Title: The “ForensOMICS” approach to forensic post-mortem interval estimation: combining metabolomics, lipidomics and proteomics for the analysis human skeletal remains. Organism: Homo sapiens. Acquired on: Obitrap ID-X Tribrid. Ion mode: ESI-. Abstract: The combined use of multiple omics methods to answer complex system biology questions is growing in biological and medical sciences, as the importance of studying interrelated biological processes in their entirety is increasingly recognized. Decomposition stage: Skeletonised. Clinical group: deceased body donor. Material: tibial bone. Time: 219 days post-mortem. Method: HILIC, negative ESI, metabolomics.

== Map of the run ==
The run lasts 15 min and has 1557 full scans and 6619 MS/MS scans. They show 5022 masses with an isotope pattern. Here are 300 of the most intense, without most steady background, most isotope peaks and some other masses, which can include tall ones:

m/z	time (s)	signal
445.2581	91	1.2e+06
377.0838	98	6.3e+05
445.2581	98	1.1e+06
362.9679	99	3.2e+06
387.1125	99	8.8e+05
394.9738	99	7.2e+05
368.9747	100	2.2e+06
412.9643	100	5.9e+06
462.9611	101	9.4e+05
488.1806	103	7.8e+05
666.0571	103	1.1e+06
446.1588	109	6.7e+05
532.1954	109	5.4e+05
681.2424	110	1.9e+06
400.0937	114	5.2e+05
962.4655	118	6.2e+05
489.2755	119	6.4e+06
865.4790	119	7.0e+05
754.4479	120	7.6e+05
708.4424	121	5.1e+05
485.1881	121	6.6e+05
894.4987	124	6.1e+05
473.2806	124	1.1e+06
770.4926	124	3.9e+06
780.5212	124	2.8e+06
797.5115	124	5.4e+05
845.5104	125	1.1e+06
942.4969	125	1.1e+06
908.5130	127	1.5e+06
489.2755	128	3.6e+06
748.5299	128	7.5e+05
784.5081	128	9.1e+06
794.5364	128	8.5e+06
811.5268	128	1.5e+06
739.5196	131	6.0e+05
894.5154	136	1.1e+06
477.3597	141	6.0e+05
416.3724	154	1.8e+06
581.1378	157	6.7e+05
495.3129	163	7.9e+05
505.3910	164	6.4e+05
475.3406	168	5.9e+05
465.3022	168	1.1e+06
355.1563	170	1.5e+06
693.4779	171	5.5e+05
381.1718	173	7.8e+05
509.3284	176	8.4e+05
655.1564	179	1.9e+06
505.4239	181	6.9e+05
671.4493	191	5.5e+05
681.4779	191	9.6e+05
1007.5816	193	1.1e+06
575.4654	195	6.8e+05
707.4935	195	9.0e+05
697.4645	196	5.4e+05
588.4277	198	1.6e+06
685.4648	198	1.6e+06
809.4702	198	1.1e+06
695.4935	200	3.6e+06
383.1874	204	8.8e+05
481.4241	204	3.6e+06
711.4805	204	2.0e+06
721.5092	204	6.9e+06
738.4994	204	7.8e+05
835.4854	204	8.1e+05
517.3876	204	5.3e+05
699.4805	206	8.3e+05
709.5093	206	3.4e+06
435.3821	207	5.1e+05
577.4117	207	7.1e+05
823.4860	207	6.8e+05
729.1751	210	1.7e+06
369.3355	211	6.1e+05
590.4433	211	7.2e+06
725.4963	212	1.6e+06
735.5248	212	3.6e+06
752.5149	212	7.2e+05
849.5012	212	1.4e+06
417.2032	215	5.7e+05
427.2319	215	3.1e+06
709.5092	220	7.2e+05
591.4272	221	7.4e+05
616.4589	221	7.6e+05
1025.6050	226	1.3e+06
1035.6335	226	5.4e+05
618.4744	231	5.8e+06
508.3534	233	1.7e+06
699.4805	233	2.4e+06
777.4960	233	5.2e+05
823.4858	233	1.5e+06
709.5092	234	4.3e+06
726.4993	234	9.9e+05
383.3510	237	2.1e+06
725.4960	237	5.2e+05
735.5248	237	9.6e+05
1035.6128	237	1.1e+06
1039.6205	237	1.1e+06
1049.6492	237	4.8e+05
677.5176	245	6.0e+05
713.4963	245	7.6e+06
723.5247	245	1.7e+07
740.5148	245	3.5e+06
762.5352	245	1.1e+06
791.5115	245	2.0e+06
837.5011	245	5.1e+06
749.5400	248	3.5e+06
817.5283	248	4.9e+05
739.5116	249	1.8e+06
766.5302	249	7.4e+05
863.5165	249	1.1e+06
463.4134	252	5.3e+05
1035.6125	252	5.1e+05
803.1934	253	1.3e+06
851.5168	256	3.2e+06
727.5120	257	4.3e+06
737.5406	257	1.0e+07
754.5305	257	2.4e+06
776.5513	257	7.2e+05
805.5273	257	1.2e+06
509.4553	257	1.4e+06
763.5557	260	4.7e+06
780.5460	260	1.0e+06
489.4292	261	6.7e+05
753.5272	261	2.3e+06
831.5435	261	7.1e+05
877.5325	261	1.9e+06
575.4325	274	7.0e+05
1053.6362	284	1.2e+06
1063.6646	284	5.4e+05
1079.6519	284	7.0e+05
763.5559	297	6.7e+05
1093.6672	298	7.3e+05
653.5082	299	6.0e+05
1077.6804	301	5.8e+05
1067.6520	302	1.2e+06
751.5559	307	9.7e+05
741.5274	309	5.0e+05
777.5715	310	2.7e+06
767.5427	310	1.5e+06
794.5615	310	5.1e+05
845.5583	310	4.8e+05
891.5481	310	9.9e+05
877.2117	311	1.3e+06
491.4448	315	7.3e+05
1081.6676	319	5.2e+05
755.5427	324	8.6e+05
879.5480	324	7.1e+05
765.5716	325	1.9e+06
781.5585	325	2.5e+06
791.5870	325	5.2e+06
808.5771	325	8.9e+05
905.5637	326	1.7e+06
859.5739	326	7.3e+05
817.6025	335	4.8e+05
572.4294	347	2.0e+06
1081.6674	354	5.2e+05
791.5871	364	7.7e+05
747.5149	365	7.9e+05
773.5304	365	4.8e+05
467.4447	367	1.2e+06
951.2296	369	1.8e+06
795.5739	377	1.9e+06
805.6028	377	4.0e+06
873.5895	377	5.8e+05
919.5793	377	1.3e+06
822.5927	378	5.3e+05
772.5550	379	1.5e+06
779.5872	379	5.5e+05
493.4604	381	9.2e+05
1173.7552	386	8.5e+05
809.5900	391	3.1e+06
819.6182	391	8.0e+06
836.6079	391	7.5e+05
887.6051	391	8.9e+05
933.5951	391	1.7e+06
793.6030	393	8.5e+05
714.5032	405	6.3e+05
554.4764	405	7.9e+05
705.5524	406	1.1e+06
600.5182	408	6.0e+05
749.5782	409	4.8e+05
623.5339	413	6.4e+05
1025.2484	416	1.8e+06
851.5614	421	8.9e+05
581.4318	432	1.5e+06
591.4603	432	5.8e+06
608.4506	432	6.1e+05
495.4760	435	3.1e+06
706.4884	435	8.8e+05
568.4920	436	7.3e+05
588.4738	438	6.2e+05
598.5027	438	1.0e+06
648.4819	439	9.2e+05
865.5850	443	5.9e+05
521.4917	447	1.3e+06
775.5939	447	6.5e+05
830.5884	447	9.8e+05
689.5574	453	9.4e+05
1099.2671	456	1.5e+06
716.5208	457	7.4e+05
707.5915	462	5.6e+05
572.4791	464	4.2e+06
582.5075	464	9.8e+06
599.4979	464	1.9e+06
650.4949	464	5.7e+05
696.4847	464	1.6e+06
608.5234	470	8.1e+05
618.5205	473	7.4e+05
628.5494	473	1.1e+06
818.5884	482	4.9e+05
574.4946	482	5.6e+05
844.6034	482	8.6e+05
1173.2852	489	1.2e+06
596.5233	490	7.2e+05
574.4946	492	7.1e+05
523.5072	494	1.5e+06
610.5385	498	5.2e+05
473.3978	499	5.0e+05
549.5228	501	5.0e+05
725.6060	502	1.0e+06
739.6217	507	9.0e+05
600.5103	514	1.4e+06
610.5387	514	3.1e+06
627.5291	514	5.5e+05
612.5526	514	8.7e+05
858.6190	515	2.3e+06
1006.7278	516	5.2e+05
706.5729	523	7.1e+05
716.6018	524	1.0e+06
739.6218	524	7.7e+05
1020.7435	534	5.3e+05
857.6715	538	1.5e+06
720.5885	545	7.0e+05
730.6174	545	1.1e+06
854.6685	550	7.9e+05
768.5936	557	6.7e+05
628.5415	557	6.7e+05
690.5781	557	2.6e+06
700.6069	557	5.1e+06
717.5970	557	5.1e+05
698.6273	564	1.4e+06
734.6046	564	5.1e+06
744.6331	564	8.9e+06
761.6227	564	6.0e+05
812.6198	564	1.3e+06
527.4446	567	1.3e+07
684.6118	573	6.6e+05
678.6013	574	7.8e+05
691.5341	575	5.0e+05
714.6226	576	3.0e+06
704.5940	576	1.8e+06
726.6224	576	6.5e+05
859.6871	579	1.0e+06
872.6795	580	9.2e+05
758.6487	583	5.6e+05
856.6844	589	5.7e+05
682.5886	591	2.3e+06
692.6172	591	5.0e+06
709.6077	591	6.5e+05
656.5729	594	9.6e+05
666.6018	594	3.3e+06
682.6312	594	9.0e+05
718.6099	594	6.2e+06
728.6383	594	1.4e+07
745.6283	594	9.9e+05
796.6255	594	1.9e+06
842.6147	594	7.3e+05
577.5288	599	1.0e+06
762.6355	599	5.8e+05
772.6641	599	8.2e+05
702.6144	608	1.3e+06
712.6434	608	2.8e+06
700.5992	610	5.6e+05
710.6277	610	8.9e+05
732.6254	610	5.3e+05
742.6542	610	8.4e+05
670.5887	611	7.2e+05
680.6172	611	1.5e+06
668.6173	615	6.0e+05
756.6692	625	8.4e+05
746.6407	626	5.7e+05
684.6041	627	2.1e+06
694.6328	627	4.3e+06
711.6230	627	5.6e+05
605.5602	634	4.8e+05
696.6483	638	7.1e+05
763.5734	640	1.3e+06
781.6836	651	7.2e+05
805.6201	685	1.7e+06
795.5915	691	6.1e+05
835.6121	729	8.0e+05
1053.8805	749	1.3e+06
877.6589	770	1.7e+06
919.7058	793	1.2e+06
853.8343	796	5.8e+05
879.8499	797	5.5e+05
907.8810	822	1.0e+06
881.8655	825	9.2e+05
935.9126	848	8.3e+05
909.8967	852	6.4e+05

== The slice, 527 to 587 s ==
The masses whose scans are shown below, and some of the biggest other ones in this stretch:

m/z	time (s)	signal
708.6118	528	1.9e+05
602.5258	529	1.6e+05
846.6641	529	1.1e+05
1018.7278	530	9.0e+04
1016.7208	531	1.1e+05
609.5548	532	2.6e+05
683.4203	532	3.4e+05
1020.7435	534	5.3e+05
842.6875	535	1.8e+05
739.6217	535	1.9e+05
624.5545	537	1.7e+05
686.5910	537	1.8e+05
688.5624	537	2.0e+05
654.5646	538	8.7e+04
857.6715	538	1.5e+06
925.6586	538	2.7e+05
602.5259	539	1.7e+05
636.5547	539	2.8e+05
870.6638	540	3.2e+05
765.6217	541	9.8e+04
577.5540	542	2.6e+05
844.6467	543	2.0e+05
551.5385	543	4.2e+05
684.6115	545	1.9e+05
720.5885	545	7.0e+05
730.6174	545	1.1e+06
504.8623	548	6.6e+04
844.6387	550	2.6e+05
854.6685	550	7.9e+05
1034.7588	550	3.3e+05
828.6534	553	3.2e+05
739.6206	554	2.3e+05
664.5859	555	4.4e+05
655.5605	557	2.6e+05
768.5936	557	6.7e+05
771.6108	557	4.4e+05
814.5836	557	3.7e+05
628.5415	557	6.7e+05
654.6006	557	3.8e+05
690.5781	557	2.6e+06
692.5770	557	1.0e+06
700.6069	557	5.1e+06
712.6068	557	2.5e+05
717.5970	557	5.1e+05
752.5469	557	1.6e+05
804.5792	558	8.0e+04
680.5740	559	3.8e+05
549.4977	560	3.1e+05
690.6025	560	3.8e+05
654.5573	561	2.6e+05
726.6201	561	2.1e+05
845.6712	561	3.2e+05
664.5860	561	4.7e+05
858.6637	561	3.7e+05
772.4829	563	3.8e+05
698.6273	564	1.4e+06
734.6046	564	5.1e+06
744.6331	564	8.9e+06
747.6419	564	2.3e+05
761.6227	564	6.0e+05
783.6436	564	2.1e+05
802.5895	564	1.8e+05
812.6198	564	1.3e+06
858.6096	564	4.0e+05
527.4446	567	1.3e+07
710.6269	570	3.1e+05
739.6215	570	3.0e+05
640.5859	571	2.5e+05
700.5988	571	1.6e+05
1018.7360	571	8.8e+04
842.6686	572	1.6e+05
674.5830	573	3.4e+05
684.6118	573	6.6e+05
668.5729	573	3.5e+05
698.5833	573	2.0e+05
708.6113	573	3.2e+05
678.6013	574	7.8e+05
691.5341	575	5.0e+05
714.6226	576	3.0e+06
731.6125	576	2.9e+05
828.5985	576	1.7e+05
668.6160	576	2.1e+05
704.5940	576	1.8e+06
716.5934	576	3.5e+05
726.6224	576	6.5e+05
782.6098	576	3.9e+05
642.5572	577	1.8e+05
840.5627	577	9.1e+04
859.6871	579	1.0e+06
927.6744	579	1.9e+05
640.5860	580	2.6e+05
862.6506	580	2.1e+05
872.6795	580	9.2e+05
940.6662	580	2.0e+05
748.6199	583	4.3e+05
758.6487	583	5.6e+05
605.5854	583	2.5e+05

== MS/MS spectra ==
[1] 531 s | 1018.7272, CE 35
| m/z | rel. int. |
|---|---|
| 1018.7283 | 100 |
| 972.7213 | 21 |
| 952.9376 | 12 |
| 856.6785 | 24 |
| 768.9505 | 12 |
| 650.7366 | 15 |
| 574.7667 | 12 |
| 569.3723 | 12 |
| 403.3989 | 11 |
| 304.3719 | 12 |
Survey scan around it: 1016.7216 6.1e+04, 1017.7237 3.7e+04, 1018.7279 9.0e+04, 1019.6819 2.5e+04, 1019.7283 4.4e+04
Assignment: Best ion formula, uncertain: C55H102NO15-. What was isolated is the M+2 isotope of that ion.

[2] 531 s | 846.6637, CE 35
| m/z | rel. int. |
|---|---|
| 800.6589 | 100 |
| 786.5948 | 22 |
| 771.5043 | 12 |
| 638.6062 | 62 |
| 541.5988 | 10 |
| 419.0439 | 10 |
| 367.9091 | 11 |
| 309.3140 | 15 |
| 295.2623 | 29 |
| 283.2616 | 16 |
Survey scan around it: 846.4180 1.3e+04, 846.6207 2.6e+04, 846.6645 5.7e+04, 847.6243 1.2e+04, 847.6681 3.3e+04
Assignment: The ion is C47H92NO11-.
Annotated peaks:
  283.2616: C18H35O2-
  295.2623: C19H35O2-
  309.3140: C21H41O-
  638.6062: C40H80NO4-
  800.6589: C46H90NO9- loss of CH2O2

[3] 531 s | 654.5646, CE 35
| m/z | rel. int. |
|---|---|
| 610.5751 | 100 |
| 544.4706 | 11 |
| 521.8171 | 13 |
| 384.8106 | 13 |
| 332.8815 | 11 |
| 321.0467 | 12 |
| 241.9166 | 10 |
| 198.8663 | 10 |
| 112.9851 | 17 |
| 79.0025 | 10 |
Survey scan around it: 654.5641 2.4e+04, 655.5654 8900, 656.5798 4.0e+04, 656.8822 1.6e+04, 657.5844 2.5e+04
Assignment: Reads as inorganic or metal-containing ion.

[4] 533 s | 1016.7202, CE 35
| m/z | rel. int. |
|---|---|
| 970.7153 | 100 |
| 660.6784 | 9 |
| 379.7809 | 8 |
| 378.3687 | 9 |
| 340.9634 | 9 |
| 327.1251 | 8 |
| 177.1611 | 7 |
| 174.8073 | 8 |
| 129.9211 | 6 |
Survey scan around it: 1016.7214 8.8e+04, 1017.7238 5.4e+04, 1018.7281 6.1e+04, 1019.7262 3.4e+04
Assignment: Best ion formula, uncertain: C55H102NO15-.
Annotated peaks:
  970.7153: C54H100NO13- loss of CH2O2

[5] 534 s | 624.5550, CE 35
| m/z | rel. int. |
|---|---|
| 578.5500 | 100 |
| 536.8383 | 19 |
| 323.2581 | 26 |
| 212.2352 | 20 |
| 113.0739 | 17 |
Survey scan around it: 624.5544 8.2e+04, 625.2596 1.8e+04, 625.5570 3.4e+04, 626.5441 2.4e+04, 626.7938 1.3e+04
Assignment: The ion is C38H74NO5-. Likely class: Sphingolipids.
Annotated peaks:
  323.2581: C20H35O3-
  578.5500: C37H72NO3- loss of CH2O2

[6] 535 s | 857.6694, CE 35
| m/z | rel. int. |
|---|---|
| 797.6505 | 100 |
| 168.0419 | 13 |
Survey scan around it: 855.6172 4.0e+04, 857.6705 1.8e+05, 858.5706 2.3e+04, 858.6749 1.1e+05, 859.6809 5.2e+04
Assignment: [M+HCOO]- of SM 42:2;O2, C47H93N2O6P (rule-based lipid annotation).
Annotated peaks:
  168.0419: C4H11NO4P-
  797.6505: C46H90N2O6P- loss of C2H4O2

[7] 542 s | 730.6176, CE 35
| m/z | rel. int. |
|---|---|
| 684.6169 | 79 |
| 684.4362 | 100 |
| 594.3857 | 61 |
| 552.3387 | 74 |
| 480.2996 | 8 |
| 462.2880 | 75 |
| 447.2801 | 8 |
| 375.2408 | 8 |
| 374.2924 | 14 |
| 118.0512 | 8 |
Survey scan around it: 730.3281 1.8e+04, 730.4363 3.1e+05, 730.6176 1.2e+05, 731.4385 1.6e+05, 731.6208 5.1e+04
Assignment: Best ion formula, uncertain: C42H84NO8-. Another ion of the same compound would help confirm this. Some main peaks are unassigned, so the spectrum may be mixed. The spectrum may be mixed.

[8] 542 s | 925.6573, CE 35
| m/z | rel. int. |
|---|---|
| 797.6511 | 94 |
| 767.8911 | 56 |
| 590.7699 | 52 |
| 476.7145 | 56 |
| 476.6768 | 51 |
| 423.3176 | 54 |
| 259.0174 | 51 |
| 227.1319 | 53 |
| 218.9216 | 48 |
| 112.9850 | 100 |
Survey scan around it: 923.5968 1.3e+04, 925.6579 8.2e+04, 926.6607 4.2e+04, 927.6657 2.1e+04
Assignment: Appears at about the same time as scan 6, and together they fit one molecule, C47H93N2O6P, as [M+HCOO]- there and [M+HCOO+HCOONa]- here. So this ion is probably C49H95N2NaO10P-.

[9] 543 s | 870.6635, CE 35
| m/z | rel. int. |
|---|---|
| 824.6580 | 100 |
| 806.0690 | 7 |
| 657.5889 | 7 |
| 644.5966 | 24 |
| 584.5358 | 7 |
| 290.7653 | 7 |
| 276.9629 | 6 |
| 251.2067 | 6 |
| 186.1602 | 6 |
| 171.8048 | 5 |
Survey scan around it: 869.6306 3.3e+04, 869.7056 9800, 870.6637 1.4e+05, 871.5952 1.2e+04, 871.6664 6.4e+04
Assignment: Best ion formula, uncertain: C49H92NO11-.
Annotated peaks:
  584.5358: C39H70NO2-
  644.5966: C42H78NO3-
  824.6580: C48H90NO9- loss of CH2O2

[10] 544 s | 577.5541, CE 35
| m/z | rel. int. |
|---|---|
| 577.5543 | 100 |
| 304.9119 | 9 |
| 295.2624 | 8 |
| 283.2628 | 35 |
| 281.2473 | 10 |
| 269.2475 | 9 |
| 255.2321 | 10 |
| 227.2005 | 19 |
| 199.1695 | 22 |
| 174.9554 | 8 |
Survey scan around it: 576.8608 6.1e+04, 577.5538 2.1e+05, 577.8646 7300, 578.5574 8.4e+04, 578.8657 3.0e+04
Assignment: Formula candidates: C38H73O3- 0.78. Top candidate: [M-H]- of C38H74O3. Assuming C38H73O3-: assigned product ions: 295.2624 C19H35O2-, 283.2628 C18H35O2-, 281.2473 C18H33O2-, 269.2475 C17H33O2-, 255.2321 C16H31O2-, 227.2005 C14H27O2-, 199.1695 C12H23O2-.

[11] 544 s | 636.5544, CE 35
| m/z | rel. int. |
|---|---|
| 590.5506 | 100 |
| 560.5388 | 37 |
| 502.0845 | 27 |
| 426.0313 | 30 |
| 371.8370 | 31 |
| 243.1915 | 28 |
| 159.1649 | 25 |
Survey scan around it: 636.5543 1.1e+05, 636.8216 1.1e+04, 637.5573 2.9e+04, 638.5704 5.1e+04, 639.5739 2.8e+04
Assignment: Best ion formula, uncertain: C39H74NO5-. Some main peaks are unassigned, so the spectrum may be mixed.

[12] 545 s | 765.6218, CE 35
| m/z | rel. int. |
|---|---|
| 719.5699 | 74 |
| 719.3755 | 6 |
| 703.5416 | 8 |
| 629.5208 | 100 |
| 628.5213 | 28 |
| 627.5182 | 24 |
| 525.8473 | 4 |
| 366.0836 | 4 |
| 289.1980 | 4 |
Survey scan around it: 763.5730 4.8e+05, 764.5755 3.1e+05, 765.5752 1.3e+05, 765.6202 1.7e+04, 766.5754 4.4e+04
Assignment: The ion is C46H85O8-. Another ion of the same compound would help confirm this. Some main peaks are unassigned, so the spectrum may be mixed. The spectrum may be mixed.

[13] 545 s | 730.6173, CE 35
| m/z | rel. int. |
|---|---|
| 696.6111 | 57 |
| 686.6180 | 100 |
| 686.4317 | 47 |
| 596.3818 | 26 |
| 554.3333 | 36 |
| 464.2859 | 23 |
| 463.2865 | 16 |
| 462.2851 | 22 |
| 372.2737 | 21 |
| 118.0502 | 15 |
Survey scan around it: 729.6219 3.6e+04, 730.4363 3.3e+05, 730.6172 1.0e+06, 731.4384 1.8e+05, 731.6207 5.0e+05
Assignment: Best ion formula, uncertain: C42H84NO8-. Another ion of the same compound would help confirm this.

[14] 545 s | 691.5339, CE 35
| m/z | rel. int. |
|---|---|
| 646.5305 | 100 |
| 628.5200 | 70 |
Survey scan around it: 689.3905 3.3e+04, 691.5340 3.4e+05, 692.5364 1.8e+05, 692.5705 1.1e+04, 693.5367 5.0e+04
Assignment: Reads as inorganic or metal-containing ion. A better scan would help confirm this.

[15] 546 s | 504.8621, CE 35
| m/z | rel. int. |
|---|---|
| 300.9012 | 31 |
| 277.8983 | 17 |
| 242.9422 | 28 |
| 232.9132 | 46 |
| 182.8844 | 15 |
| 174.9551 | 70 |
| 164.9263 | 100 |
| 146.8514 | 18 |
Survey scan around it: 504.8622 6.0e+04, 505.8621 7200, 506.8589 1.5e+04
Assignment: Reads as inorganic or metal-containing ion.

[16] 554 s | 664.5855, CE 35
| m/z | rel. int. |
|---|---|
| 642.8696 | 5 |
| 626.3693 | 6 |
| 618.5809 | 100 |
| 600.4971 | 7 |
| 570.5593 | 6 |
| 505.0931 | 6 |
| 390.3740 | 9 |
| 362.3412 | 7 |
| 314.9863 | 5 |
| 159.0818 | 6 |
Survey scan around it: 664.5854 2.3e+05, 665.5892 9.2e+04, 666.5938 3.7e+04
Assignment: Best ion formula, uncertain: C41H78NO5-.
Annotated peaks:
  159.0818: C11H11O-
  362.3412: C24H44NO-
  390.3740: C26H48NO-
  570.5593: C39H72NO- loss of C2H6O4
  618.5809: C40H76NO3- loss of CH2O2

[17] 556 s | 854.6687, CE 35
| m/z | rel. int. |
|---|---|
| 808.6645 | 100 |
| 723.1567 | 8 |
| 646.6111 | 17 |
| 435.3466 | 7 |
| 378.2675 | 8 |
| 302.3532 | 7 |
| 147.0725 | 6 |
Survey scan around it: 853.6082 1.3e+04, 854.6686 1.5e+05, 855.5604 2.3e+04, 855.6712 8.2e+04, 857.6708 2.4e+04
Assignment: Best ion formula, uncertain: C49H92NO10-.
Annotated peaks:
  435.3466: C27H47O4-
  646.6111: C42H80NO3-
  808.6645: C48H90NO8- loss of CH2O2

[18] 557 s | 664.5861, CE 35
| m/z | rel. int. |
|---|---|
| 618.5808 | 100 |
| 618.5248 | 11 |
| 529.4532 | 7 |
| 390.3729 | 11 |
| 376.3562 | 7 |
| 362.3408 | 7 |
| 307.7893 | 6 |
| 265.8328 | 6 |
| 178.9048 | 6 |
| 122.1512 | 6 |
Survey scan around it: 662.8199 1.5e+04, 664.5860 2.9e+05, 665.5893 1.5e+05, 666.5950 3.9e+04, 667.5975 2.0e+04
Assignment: Best ion formula, uncertain: C41H78NO5-.
Annotated peaks:
  362.3408: C24H44NO-
  376.3562: C25H46NO-
  390.3729: C26H48NO-
  618.5808: C40H76NO3- loss of CH2O2

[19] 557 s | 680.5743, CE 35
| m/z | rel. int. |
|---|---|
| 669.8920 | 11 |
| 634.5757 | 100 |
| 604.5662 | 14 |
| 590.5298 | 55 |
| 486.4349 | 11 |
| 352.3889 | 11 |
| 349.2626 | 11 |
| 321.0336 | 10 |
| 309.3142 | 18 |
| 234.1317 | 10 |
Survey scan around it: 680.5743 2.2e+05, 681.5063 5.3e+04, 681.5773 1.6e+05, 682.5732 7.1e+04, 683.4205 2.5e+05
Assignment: Reads as inorganic or metal-containing ion. A better scan would help confirm this.

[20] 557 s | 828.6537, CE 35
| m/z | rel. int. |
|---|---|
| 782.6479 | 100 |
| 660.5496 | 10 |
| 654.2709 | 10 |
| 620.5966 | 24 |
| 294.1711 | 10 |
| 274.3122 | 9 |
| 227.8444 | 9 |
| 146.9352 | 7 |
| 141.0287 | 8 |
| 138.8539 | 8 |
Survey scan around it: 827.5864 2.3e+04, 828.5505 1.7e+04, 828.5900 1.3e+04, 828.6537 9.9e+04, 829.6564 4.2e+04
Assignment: Best ion formula, uncertain: C47H90NO10-.
Annotated peaks:
  294.1711: C16H24NO4-
  620.5966: C40H78NO3-
  782.6479: C46H88NO8- loss of CH2O2

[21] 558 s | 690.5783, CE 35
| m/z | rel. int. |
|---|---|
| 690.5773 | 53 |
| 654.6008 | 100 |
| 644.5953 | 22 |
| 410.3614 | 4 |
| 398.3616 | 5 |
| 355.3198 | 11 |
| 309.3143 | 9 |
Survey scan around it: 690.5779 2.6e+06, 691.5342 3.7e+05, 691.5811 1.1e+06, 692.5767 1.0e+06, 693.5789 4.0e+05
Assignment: C40H81ClNO5-; most likely C40H81NO5 as [M+Cl]-. No structure assigned. Likely class: Sphingolipids.
Annotated peaks:
  309.3143: C21H41O-
  355.3198: C22H43O3-
  398.3616: C24H48NO3-
  654.6008: C40H80NO5- loss of HCl
  690.5773: precursor

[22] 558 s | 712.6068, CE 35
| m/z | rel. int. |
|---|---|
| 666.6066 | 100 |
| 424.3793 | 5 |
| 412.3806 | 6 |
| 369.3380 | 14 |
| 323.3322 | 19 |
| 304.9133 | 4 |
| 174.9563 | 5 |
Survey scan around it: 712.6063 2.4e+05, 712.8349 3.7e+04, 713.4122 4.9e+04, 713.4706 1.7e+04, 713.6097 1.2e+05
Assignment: The ion is C42H82NO7-. Likely class: Sphingolipids.
Annotated peaks:
  323.3322: C22H43O-
  369.3380: C23H45O3-
  412.3806: C25H50NO3-
  424.3793: C26H50NO3-
  666.6066: C41H80NO5- loss of CH2O2

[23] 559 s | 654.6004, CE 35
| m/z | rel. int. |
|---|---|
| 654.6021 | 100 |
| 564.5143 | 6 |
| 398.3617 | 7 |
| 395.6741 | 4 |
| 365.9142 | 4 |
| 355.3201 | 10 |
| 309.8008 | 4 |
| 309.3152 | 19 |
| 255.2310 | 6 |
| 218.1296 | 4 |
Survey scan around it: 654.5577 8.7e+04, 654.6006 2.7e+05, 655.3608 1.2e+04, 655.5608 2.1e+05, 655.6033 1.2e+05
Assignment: Appears at about the same time as scan 21, and together they fit one molecule, C40H81NO5, as [M+Cl]- there and [M-H]- here. A weak lead: Cer 40:0;O4, C40H81NO5, [M-H]-.
Annotated peaks:
  255.2310: C16H31O2-
  309.3152: C21H41O-
  355.3201: C22H43O3-
  398.3617: C24H48NO3-
  654.6021: precursor

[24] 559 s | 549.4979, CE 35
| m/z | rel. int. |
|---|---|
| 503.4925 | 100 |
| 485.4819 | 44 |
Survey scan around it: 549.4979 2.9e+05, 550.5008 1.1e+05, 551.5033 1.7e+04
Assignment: Precursor ion composition C34H65N2O3-; no structure assigned.
Annotated peaks:
  485.4819: C33H61N2- loss of CH2O2 + H2O
  503.4925: C33H63N2O- loss of CH2O2

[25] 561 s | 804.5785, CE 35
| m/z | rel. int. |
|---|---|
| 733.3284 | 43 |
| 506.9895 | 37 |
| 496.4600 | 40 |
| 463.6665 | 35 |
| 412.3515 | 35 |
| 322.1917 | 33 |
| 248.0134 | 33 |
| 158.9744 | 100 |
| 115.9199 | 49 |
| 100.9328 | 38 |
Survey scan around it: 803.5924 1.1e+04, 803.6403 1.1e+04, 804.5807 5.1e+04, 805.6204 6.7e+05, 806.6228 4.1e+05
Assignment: Best ion formula, uncertain: C42H82ClF3NO7-. Another ion of the same compound would help confirm this. Some main peaks are unassigned, so the spectrum may be mixed.

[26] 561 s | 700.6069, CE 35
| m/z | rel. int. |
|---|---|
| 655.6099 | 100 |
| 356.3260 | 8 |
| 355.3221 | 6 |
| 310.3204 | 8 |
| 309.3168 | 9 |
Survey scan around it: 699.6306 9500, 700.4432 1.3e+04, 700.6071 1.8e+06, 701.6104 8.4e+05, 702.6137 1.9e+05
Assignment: Appears at about the same time as scan 23, and together they fit one molecule, C40H81NO5, as [M-H]- there and [M+HCOO]- here. Probably Cer 40:0;O4, C40H81NO5, as [M+HCOO]-.
Annotated peaks:
  309.3168: C21H41O-
  355.3221: C22H43O3-

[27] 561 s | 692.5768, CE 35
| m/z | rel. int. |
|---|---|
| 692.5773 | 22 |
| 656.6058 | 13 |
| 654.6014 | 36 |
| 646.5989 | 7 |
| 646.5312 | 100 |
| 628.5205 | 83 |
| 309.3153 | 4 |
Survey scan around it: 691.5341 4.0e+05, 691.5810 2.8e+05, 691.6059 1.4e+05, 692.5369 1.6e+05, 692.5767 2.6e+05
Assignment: Reads as inorganic or metal-containing ion.

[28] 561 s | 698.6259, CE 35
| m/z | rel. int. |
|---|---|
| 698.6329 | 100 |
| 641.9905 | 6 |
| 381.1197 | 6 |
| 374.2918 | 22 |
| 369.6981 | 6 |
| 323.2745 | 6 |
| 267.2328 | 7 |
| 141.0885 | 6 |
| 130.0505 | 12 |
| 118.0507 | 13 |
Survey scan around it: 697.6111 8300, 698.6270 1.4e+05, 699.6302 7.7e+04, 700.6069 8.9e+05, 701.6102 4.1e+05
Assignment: Probably Cer 42:0;O5, C42H85NO6, as [M-H]-. Another ion of the same compound would help confirm this.
Annotated peaks:
  118.0507: C4H8NO3-
  130.0505: C5H8NO3-
  267.2328: C17H31O2-
  323.2745: C24H35-
  374.2918: C20H40NO5-
  698.6329: precursor

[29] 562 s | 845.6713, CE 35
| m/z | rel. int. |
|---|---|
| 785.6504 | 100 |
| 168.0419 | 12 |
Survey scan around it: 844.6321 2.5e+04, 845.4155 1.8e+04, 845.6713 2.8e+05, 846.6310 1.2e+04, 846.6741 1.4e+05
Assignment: Level 3: SM 41:1;O2 | C46H93N2O6P | [M+HCOO]-.
Annotated peaks:
  168.0419: C4H11NO4P-
  785.6504: C45H90N2O6P- loss of C2H4O2

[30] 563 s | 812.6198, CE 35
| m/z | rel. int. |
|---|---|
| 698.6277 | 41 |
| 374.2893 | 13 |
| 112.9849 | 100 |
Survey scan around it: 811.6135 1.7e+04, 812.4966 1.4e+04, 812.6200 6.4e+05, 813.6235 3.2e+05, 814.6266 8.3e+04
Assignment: Elutes with scan 28, and the two masses fit one molecule, C42H85NO6, as [M-H]- there and [M+CF3COO]- here. Without that clue: The ion is C44H87NNaO10-. Another ion of the same compound would help confirm this.
Annotated peaks:
  112.9849: C2H2NaO4-
  374.2893: C20H40NO5-
  698.6277: C42H84NO6- loss of C2H3NaO4

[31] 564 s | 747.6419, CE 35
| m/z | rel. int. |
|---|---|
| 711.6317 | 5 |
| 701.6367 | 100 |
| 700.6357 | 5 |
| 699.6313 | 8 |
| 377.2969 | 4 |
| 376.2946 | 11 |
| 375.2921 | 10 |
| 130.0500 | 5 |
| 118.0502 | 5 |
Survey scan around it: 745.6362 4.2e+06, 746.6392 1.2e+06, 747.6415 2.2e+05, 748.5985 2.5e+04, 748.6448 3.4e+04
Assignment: Neutral losses: CH2O2 to 701.6367. Formula candidates: C49H83N2O3- 0.21.

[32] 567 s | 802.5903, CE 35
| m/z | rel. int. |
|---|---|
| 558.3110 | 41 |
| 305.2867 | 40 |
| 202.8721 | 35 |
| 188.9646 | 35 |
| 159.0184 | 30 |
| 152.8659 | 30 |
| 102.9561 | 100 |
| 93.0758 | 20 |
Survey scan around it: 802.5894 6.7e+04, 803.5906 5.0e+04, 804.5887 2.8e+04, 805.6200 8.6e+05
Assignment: Best ion formula, uncertain: C43H86ClNNaO8-. Another ion of the same compound would help confirm this.
Annotated peaks:
  102.9561: CHClNaO2-
  159.0184: C5H9ClNaO2-
  305.2867: C21H37O-

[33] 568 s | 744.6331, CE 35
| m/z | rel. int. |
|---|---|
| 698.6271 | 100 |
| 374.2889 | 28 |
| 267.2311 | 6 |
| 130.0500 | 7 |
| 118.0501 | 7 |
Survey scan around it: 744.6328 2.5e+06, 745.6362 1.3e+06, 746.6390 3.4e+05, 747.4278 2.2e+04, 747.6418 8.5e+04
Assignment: Elutes with scan 28, and together they fit one molecule, C42H85NO6, as [M-H]- there and [M+HCOO]- here. So this ion is probably C43H86NO8-.
Annotated peaks:
  118.0501: C4H8NO3-
  130.0500: C5H8NO3-
  267.2311: C17H31O2-
  374.2889: C20H40NO5-
  698.6271: C42H84NO6- loss of CH2O2

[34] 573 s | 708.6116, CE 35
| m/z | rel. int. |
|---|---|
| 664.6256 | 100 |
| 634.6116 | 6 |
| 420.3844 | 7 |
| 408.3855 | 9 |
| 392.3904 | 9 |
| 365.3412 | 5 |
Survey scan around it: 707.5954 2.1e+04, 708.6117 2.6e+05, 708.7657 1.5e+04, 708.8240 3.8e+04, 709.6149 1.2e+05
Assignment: Best ion formula, uncertain: C43H82NO6-. Another ion of the same compound would help confirm this.
Annotated peaks:
  365.3412: C24H45O2-
  392.3904: C26H50NO-
  408.3855: C26H50NO2-
  420.3844: C27H50NO2-
  634.6116: C41H80NO3- loss of C2H2O3
  664.6256: C42H82NO4- loss of CO2

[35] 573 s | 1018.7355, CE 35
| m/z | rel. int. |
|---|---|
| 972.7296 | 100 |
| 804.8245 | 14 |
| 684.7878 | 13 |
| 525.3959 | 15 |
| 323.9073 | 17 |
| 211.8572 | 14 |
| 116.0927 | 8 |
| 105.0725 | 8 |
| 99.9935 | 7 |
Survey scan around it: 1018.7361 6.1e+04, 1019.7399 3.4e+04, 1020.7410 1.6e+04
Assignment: Best ion formula, uncertain: C55H104NO15-.
Annotated peaks:
  972.7296: C54H102NO13- loss of CH2O2

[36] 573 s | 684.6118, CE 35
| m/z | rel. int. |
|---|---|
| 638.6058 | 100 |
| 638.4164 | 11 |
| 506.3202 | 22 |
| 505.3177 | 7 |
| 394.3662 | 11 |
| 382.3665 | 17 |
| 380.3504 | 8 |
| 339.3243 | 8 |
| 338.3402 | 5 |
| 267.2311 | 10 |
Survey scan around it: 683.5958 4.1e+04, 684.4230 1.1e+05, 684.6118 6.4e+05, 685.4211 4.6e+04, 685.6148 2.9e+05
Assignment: The ion is C41H82NO6-. Likely class: Sphingolipids.
Annotated peaks:
  267.2311: C17H31O2-
  338.3402: C22H44NO-
  339.3243: C22H43O2-
  380.3504: C24H46NO2-
  382.3665: C24H48NO2-
  394.3662: C25H48NO2-
  638.6058: C40H80NO4- loss of CH2O2

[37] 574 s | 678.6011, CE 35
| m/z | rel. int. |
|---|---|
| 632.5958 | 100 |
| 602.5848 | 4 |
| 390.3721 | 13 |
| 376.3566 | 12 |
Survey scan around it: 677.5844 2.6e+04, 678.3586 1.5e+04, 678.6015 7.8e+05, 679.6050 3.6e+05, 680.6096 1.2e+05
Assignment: The ion is C42H80NO5-. Likely class: Sphingolipids.
Annotated peaks:
  376.3566: C25H46NO-
  390.3721: C26H48NO-
  602.5848: C40H76NO2- loss of C2H4O3
  632.5958: C41H78NO3- loss of CH2O2

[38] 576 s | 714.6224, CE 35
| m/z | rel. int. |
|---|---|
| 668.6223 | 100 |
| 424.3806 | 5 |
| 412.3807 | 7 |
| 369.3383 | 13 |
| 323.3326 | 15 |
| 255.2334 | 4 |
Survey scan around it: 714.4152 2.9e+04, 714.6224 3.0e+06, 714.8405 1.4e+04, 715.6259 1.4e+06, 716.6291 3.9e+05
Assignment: C42H84NO7-; most likely C41H83NO5 as [M+HCOO]-. No structure assigned. Likely class: Sphingolipids.
Annotated peaks:
  255.2334: C16H31O2-
  323.3326: C22H43O-
  412.3807: C25H50NO3-
  424.3806: C26H50NO3-
  668.6223: C41H82NO5- loss of CH2O2

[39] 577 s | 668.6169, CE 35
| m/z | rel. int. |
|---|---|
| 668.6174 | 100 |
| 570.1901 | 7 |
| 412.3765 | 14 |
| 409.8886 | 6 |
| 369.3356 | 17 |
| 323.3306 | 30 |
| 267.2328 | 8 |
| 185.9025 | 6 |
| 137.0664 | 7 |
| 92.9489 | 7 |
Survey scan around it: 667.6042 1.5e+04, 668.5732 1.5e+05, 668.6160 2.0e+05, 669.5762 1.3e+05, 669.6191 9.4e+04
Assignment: Comes out with scan 38, and the two masses fit one molecule, C41H83NO5, as [M+HCOO]- there and [M-H]- here. That would make the ion C41H82NO5-.
Annotated peaks:
  267.2328: C17H31O2-
  323.3306: C22H43O-
  369.3356: C23H45O3-
  412.3765: C25H50NO3-
  668.6174: precursor

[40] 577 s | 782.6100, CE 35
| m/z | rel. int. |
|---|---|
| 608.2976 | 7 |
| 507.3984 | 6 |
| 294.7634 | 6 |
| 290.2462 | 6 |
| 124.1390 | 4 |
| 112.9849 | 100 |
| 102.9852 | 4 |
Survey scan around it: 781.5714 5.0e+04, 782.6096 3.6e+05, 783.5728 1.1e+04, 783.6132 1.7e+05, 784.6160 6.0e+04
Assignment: Elutes with scan 38, and the two masses fit one molecule, C41H83NO5, as [M+HCOO]- there and [M+HCOO+HCOONa]- here. So this ion is probably C43H85NNaO9-.
Annotated peaks:
  112.9849: C2H2NaO4-
  507.3984: C29H56NaO5-

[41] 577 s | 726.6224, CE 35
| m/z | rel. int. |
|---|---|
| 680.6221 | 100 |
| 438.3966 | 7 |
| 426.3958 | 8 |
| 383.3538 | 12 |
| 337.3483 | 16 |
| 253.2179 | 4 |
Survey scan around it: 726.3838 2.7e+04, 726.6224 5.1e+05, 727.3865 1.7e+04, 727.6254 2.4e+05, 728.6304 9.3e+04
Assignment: The ion is C43H84NO7-. Likely class: Sphingolipids.
Annotated peaks:
  253.2179: C16H29O2-
  337.3483: C23H45O-
  383.3538: C24H47O3-
  426.3958: C26H52NO3-
  438.3966: C27H52NO3-
  680.6221: C42H82NO5- loss of CH2O2

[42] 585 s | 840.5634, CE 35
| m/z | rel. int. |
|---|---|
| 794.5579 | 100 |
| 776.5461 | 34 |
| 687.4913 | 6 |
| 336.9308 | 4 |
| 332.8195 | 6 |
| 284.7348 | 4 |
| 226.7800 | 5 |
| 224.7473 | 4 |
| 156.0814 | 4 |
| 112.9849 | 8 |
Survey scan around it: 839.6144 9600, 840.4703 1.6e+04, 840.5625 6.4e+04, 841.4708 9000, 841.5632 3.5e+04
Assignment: Neutral losses: CH2O2 to 794.5579, CH2O2 + H2O to 776.5461.

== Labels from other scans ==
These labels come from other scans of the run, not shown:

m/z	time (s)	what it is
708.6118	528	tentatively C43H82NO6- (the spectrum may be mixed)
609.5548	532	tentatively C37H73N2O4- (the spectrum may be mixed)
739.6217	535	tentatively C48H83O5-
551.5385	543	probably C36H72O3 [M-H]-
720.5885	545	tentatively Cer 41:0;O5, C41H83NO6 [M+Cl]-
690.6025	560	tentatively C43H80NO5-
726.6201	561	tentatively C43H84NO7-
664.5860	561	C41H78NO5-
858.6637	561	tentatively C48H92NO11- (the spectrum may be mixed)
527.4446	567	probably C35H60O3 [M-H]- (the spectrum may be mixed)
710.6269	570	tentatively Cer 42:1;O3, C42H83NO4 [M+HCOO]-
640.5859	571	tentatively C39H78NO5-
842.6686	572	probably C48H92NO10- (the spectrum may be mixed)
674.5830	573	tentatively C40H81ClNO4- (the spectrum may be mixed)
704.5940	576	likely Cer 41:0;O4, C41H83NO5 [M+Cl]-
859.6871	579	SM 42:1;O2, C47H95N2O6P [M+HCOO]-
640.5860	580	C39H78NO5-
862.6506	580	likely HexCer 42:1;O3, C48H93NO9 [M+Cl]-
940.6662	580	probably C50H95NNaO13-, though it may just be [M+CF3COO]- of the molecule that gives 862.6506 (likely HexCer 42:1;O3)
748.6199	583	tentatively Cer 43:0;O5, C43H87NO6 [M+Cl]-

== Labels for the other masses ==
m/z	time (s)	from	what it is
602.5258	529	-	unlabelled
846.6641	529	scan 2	C47H92NO11-
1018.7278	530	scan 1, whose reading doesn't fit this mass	unlabelled
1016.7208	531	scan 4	tentatively C55H102NO15-
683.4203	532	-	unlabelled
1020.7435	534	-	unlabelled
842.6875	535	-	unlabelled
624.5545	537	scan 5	C38H74NO5-
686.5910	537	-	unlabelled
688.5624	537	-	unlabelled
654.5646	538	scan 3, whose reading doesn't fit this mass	unlabelled
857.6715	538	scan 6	SM 42:2;O2, C47H93N2O6P [M+HCOO]-
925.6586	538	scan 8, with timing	probably [M+HCOO+HCOONa]- of the molecule that gives 857.6715 (SM 42:2;O2)
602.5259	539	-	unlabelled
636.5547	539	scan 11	tentatively C39H74NO5- (the spectrum may be mixed)
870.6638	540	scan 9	tentatively C49H92NO11-
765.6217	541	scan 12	probably C46H85O8- (the spectrum may be mixed)
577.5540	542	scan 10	unlabelled
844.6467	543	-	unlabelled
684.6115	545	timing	probably [M-H]- of the molecule that gives 720.5885 (tentatively Cer 41:0;O5)
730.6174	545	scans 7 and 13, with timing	probably [M+HCOO]- of the molecule that gives 720.5885 (tentatively Cer 41:0;O5)
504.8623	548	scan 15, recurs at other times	probably an inorganic or metal-containing ion (perhaps background, or a peak's tail)
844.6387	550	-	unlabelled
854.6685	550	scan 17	tentatively C49H92NO10-
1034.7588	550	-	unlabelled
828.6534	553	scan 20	tentatively C47H90NO10-
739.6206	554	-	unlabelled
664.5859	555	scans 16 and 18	tentatively C41H78NO5-
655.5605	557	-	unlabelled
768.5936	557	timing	probably [M+HCOO+HCOONa]- of the molecule that gives 700.6069 (likely Cer 40:0;O4)
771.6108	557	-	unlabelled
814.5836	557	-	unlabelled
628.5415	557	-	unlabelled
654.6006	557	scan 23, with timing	probably [M-H]- of the molecule that gives 700.6069 (likely Cer 40:0;O4)
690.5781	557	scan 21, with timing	probably [M+Cl]- of the molecule that gives 700.6069 (likely Cer 40:0;O4)
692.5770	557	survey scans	probably an isotope peak of 690.5781
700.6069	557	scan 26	likely Cer 40:0;O4, C40H81NO5 [M+HCOO]-
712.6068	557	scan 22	C42H82NO7-
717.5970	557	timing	probably [M+NO3]- of the molecule that gives 700.6069 (likely Cer 40:0;O4)
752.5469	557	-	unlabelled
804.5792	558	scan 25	tentatively C42H82ClF3NO7- (the spectrum may be mixed)
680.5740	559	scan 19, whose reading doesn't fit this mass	unlabelled
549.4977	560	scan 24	C34H65N2O3-
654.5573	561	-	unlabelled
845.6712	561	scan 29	SM 41:1;O2, C46H93N2O6P [M+HCOO]-
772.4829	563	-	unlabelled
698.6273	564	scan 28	likely Cer 42:0;O5, C42H85NO6 [M-H]-
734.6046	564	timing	probably [M+Cl]- of the molecule that gives 698.6273 (likely Cer 42:0;O5)
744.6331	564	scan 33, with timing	probably [M+HCOO]- of the molecule that gives 698.6273 (likely Cer 42:0;O5)
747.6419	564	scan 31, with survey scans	probably an isotope peak of 744.6331
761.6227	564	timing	probably [M+NO3]- of the molecule that gives 698.6273 (likely Cer 42:0;O5)
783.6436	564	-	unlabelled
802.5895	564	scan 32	tentatively C43H86ClNNaO8-
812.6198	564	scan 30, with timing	probably C44H87NNaO10-, though it may just be [M+CF3COO]- of the molecule that gives 698.6273 (likely Cer 42:0;O5)
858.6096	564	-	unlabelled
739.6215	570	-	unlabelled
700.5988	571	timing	probably [M+Cl]- of the molecule that gives 710.6269 (tentatively Cer 42:1;O3)
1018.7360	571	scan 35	tentatively C55H104NO15-
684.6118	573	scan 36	C41H82NO6-
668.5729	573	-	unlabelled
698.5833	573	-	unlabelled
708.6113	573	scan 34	tentatively C43H82NO6-
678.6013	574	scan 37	C42H80NO5-
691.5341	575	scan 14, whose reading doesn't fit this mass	unlabelled
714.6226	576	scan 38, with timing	probably [M+HCOO]- of the molecule that gives 704.5940 (likely Cer 41:0;O4)
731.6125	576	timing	probably [M+NO3]- of the molecule that gives 704.5940 (likely Cer 41:0;O4)
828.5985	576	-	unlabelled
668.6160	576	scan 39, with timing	probably [M-H]- of the molecule that gives 704.5940 (likely Cer 41:0;O4)
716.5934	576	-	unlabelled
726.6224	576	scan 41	C43H84NO7-
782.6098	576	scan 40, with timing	probably C43H85NNaO9-, though it may just be [M+CF3COO]- of the molecule that gives 704.5940 (likely Cer 41:0;O4)
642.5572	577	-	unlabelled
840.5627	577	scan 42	unlabelled
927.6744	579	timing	probably [M+HCOO+HCOONa]- of the molecule that gives 859.6871 (SM 42:1;O2)
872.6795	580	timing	probably [M+HCOO]- of the molecule that gives 862.6506 (likely HexCer 42:1;O3)
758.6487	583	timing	probably [M+HCOO]- of the molecule that gives 748.6199 (tentatively Cer 43:0;O5)
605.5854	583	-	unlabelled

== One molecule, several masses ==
- At 538 s, 2 masses probably come from one molecule, SM 42:2;O2 (C47H93N2O6P): 857.6715 [M+HCOO]- and 925.6586 [M+HCOO+HCOONa]-.
- At 545 s, 3 masses probably come from one molecule, tentatively Cer 41:0;O5 (C41H83NO6): 720.5885 [M+Cl]-, 684.6115 [M-H]- and 730.6174 [M+HCOO]-.
- At 557 s, 5 masses probably come from one molecule, likely Cer 40:0;O4 (C40H81NO5): 700.6069 [M+HCOO]-, 654.6006 [M-H]-, 690.5781 [M+Cl]-, 717.5970 [M+NO3]- and 768.5936 [M+HCOO+HCOONa]-.
- At 564 s, 4 masses probably come from one molecule, likely Cer 42:0;O5 (C42H85NO6): 698.6273 [M-H]-, 744.6331 [M+HCOO]-, 734.6046 [M+Cl]- and 761.6227 [M+NO3]-.
- At 570 s, 2 masses probably come from one molecule, tentatively Cer 42:1;O3 (C42H83NO4): 710.6269 [M+HCOO]- and 700.5988 [M+Cl]-.
- At 576 s, 4 masses probably come from one molecule, likely Cer 41:0;O4 (C41H83NO5): 704.5940 [M+Cl]-, 668.6160 [M-H]-, 714.6226 [M+HCOO]- and 731.6125 [M+NO3]-.
- At 579 s, 2 masses probably come from one molecule, SM 42:1;O2 (C47H95N2O6P): 859.6871 [M+HCOO]- and 927.6744 [M+HCOO+HCOONa]-.
- At 580 s, 2 masses probably come from one molecule, likely HexCer 42:1;O3 (C48H93NO9): 862.6506 [M+Cl]- and 872.6795 [M+HCOO]-.
- At 583 s, 2 masses probably come from one molecule, tentatively Cer 43:0;O5 (C43H87NO6): 748.6199 [M+Cl]- and 758.6487 [M+HCOO]-.